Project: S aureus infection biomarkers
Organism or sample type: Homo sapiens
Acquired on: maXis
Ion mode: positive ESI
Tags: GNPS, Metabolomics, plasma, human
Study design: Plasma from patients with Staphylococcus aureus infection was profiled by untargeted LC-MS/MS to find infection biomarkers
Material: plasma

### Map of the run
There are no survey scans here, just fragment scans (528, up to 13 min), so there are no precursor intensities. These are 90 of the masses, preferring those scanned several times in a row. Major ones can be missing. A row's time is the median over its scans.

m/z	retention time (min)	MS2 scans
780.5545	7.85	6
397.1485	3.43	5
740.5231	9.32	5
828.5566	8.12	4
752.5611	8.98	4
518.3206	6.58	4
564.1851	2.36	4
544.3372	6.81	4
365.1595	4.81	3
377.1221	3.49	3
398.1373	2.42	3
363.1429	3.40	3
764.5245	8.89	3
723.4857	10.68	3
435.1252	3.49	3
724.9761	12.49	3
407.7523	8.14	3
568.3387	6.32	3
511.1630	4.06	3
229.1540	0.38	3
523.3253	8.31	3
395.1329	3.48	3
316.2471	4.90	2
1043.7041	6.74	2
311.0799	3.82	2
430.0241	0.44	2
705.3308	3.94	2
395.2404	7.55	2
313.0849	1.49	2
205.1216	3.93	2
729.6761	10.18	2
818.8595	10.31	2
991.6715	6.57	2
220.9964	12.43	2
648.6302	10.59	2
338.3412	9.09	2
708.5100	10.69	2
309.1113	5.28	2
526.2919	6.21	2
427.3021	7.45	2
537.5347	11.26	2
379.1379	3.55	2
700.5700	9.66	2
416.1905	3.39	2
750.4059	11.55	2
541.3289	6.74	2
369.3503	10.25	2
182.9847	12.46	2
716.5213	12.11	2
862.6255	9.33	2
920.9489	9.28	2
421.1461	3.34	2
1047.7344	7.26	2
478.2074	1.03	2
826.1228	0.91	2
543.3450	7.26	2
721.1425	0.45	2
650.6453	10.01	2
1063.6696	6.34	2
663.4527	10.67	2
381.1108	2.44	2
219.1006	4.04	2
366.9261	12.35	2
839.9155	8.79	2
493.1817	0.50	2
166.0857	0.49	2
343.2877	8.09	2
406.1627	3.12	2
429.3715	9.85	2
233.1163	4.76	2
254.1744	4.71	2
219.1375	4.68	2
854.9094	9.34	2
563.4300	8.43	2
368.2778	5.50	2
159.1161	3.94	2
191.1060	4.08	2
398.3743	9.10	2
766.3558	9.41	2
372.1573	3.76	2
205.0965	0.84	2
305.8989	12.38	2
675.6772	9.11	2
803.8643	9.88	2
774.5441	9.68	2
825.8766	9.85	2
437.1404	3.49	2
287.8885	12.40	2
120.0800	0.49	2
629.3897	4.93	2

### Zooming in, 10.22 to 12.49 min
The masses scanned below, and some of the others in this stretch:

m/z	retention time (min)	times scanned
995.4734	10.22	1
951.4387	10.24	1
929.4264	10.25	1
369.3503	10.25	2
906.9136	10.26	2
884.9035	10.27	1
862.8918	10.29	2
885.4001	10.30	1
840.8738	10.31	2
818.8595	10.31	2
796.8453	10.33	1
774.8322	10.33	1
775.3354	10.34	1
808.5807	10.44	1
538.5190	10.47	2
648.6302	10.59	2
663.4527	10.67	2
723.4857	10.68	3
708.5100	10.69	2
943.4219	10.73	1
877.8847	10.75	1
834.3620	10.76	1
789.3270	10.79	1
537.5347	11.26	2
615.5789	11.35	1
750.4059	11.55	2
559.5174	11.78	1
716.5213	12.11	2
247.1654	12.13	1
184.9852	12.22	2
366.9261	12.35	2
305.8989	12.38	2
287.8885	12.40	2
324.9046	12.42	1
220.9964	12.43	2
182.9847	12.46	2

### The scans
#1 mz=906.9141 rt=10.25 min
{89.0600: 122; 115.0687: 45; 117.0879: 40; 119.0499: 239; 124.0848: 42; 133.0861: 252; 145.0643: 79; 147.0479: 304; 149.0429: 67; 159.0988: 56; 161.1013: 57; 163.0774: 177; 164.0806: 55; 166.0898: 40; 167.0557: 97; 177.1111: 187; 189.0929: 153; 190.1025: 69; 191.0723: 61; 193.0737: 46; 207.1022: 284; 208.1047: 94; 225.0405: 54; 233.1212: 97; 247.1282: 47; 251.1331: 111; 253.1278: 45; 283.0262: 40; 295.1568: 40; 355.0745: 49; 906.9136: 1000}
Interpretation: Fragments with one fitting formula: 133.0861 C6H13O3+, 89.0600 C4H9O2+.

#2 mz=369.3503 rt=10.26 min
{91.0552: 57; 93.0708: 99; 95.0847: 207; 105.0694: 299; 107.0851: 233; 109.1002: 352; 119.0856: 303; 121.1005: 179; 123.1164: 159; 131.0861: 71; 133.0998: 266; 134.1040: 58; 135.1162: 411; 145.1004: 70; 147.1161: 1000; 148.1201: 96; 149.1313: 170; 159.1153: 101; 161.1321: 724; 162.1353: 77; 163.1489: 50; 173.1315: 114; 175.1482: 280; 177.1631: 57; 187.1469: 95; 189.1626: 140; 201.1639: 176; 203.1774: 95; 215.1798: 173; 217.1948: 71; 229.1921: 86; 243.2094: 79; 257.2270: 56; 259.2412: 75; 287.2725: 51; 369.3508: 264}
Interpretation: Ion formula C27H45+; adduct and structure open. Likely class: Steroids and steroid derivatives.
Peak assignments:
- 95.0847 C7H11+
- 105.0694 C8H9+
- 107.0851 C8H11+
- 109.1002 C8H13+
- 119.0856 C9H11+
- 121.1005 C9H13+
- 123.1164 C9H15+
- 133.0998 C10H13+
- 135.1162 C10H15+
- 145.1004 C11H13+
- 147.1161 C11H15+
- 149.1313 C11H17+
- 159.1153 C12H15+
- 161.1321 C12H17+
- 173.1315 C13H17+ (C14H28 lost)
- 175.1482 C13H19+ (C14H26 lost)
- 177.1631 C13H21+ (C14H24 lost)
- 187.1469 C14H19+ (C13H26 lost)
- 189.1626 C14H21+ (C13H24 lost)
- 201.1639 C15H21+ (C12H24 lost)
- 203.1774 C15H23+ (C12H22 lost)
- 215.1798 C16H23+ (C11H22 lost)
- 217.1948 C16H25+ (C11H20 lost)
- 243.2094 C18H27+ (C9H18 lost)
- 257.2270 C19H29+ (C8H16 lost)
- 259.2412 C19H31+ (C8H14 lost)
- 287.2725 C21H35+ (C6H10 lost)
- 369.3508 C27H45+ precursor

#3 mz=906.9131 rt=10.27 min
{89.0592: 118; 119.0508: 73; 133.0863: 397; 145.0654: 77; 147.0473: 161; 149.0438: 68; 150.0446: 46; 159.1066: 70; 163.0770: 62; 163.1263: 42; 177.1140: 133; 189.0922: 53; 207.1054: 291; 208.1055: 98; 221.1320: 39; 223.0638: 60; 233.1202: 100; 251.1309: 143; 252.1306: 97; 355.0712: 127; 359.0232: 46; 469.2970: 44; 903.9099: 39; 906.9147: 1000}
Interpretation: Fragments with one fitting formula: 133.0863 C6H13O3+, 89.0592 C4H9O2+.

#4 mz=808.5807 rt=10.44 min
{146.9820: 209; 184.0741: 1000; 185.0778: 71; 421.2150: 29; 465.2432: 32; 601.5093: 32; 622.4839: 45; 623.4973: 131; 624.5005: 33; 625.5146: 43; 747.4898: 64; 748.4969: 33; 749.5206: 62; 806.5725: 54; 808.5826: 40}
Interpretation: A weak lead: PC 38:5, C46H82NO8P, [M+H]+.

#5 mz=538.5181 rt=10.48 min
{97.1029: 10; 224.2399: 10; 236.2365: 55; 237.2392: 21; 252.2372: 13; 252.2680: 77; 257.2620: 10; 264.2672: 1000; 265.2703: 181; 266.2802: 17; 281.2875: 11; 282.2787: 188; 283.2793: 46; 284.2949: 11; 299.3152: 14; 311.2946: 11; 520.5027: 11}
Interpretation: Level 3: Cer 18:1;O2/16:0 | C34H67NO3 | [M+H]+.
Peak assignments:
- 236.2365 C16H30N+
- 252.2680 C17H34N+
- 264.2672 C18H34N+
- 282.2787 C18H36NO+

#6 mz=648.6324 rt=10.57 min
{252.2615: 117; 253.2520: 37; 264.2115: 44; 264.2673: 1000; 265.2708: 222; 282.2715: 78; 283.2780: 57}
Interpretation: A weak lead: Cer 42:2;O2, C42H81NO3, [M+H]+.
Peak assignments:
- 264.2673 C18H34N+

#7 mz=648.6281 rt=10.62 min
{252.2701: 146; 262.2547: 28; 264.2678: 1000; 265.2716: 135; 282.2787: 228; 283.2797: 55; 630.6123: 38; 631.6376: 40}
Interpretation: Lipid: Cer 18:1;O2/24:1 (C42H81NO3, [M+H]+).
Peak assignments:
- 264.2678 C18H34N+
- 282.2787 C18H36NO+

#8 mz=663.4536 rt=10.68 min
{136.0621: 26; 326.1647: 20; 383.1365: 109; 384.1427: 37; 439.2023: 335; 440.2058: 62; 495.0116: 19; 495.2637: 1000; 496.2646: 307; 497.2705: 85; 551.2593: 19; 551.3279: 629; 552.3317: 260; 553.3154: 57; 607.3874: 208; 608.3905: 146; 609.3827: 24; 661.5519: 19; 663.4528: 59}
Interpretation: [M+H]+ of Tris(2,4-di-tert-butylphenyl)phosphate (C42H63O4P); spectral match. CC(C)(C)c1ccc(OP(=O)(Oc2ccc(C(C)(C)C)cc2C(C)(C)C)Oc2ccc(C(C)(C)C)cc2C(C)(C)C)c(C(C)(C)C)c1 Regioisomers cannot be ruled out by MS2.
Peak assignments:
- 439.2023 C26H32O4P+
- 495.2637 C30H40O4P+ (C12H24 lost)
- 551.3279 C34H48O4P+ (C8H16 lost)
- 607.3874 C38H56O4P+ (C4H8 lost)
- 663.4528 C42H64O4P+ precursor

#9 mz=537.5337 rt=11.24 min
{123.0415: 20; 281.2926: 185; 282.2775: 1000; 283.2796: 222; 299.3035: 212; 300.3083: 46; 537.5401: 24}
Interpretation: [M+H]+ of C34H68N2O2; a weak lead is N-[2-(hexadecanoylamino)ethyl]hexadecanamide, CCCCCCCCCCCCCCCC(=O)NCCNC(=O)CCCCCCCCCCCCCCC or something close to it. Likely class: Fatty Acyls.
Peak assignments:
- 281.2926 C18H37N2+
- 282.2775 C18H36NO+
- 299.3035 C18H39N2O+

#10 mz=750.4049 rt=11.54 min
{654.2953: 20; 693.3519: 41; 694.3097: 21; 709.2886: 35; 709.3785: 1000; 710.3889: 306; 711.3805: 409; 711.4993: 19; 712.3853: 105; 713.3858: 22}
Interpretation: Formula candidates: C39H60NO13+ 0.22.

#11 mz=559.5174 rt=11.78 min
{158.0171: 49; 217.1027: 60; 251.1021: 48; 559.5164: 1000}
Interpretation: Ion formula C34H68N2NaO2+; adduct and structure open. Another ion of the same compound would help confirm this.

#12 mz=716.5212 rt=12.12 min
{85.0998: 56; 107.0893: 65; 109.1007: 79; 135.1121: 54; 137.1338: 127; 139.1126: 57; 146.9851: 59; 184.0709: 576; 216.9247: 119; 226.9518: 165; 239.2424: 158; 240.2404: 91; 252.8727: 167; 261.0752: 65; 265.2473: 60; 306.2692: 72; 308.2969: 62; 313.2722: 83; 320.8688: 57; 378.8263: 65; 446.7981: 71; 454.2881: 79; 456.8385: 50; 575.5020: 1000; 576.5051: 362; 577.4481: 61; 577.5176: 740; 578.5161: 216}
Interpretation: Ion formula C39H75NO8P+; adduct and structure open. Likely class: Glycerophospholipids. A better scan would help confirm this.
Peak assignments:
- 109.1007 C8H13+
- 261.0752 C14H13O5+
- 313.2722 C19H37O3+
- 575.5020 C37H67O4+ (C2H8NO4P lost)
- 577.5176 C37H69O4+ (C2H6NO4P lost)

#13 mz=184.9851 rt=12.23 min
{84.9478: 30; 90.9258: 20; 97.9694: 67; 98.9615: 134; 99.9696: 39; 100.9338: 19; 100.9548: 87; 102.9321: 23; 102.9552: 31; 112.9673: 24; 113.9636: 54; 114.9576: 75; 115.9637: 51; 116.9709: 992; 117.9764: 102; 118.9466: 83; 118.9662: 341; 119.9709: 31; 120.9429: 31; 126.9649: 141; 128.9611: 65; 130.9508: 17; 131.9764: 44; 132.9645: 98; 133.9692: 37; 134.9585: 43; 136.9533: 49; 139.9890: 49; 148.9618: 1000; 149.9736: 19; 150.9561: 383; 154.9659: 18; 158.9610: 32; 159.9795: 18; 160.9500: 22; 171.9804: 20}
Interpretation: Reads as inorganic or metal-containing ion.

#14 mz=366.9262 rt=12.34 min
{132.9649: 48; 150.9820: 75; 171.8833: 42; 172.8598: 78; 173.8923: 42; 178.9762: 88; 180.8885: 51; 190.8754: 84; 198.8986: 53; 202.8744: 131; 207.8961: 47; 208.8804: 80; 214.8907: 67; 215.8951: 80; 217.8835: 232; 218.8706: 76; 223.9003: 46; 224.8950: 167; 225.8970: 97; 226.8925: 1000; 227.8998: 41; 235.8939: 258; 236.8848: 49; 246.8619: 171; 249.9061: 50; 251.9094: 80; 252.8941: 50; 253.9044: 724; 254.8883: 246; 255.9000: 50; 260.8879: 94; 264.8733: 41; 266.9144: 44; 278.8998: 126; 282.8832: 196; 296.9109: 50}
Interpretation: Reads as inorganic or metal-containing ion.

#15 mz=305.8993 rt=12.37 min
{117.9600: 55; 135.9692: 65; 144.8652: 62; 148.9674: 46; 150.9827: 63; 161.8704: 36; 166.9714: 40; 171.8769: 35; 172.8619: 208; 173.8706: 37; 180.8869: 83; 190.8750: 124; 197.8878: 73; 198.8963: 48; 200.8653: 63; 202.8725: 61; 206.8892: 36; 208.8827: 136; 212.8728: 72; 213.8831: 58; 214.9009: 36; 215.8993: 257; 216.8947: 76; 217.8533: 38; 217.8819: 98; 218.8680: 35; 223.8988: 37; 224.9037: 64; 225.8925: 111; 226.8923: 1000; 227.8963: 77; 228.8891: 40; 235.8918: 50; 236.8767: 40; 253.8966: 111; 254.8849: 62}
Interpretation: Reads as inorganic or metal-containing ion.

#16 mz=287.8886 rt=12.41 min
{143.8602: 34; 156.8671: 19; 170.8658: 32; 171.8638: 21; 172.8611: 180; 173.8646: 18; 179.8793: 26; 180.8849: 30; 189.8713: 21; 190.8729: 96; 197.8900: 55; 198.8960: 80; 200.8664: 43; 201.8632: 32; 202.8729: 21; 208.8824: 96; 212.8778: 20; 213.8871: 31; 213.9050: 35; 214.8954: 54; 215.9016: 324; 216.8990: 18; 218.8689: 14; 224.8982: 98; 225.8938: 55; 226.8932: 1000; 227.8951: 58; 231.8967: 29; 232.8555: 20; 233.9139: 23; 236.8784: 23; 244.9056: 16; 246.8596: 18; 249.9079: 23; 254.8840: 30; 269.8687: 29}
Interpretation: Reads as inorganic or metal-containing ion.

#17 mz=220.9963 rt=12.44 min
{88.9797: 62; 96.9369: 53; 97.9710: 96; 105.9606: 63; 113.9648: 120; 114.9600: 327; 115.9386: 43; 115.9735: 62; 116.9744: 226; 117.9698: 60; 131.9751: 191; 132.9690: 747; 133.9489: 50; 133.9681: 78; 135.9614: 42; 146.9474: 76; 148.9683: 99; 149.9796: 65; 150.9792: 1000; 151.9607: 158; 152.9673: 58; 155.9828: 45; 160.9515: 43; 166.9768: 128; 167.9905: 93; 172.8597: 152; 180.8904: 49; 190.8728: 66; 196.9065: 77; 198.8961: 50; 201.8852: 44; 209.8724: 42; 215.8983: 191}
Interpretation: Reads as inorganic or metal-containing ion.

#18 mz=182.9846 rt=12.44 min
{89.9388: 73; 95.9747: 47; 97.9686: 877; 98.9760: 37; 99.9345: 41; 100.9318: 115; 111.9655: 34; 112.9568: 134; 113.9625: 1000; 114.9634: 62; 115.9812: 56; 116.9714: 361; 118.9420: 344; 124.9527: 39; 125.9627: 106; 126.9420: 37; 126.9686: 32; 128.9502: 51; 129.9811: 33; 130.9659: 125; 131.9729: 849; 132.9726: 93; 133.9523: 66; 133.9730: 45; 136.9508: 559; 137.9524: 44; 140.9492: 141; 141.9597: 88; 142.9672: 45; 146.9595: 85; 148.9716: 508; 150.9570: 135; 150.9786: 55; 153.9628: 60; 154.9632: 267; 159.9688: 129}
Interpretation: Reads as inorganic or metal-containing ion.

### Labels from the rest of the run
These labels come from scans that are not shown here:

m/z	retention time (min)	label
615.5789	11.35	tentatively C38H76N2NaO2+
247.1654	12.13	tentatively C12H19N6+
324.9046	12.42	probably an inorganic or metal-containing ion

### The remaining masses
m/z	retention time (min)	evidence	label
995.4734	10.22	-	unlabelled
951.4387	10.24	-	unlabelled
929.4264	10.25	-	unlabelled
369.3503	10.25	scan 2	C27H45+
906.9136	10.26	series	probably a PEG-type polymer or detergent, one of a series with steps of C2H4O
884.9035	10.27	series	probably a PEG-type polymer or detergent, one of a series with steps of C2H4O
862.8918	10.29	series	probably a PEG-type polymer or detergent, one of a series with steps of C2H4O
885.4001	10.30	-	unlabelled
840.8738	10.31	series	probably a PEG-type polymer or detergent, one of a series with steps of C2H4O
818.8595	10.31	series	probably a PEG-type polymer or detergent, one of a series with steps of C2H4O
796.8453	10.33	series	probably a PEG-type polymer or detergent, one of a series with steps of C2H4O
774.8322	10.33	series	probably a PEG-type polymer or detergent, one of a series with steps of C2H4O
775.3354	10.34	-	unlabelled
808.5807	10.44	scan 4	tentatively PC 38:5, C46H82NO8P [M+H]+
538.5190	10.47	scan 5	Cer 18:1;O2/16:0, C34H67NO3 [M+H]+
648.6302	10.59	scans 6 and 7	Cer 18:1;O2/24:1, C42H81NO3 [M+H]+
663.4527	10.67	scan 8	putatively Tris(2,4-di-tert-butylphenyl)phosphate, C42H63O4P [M+H]+, usually a lab contaminant
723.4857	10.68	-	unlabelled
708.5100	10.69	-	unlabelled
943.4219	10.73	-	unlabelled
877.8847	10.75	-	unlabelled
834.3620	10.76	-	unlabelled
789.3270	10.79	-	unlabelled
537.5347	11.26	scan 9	tentatively N-[2-(hexadecanoylamino)ethyl]hexadecanamide or an isomer, C34H68N2O2 [M+H]+, usually a lab contaminant
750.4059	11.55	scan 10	unlabelled
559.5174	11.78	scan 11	probably C34H68N2NaO2+
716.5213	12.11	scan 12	probably C39H75NO8P+
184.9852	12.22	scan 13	probably an inorganic or metal-containing ion
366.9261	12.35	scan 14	probably an inorganic or metal-containing ion
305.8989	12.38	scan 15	probably an inorganic or metal-containing ion
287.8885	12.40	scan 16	probably an inorganic or metal-containing ion
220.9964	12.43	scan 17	probably an inorganic or metal-containing ion
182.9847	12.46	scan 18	probably an inorganic or metal-containing ion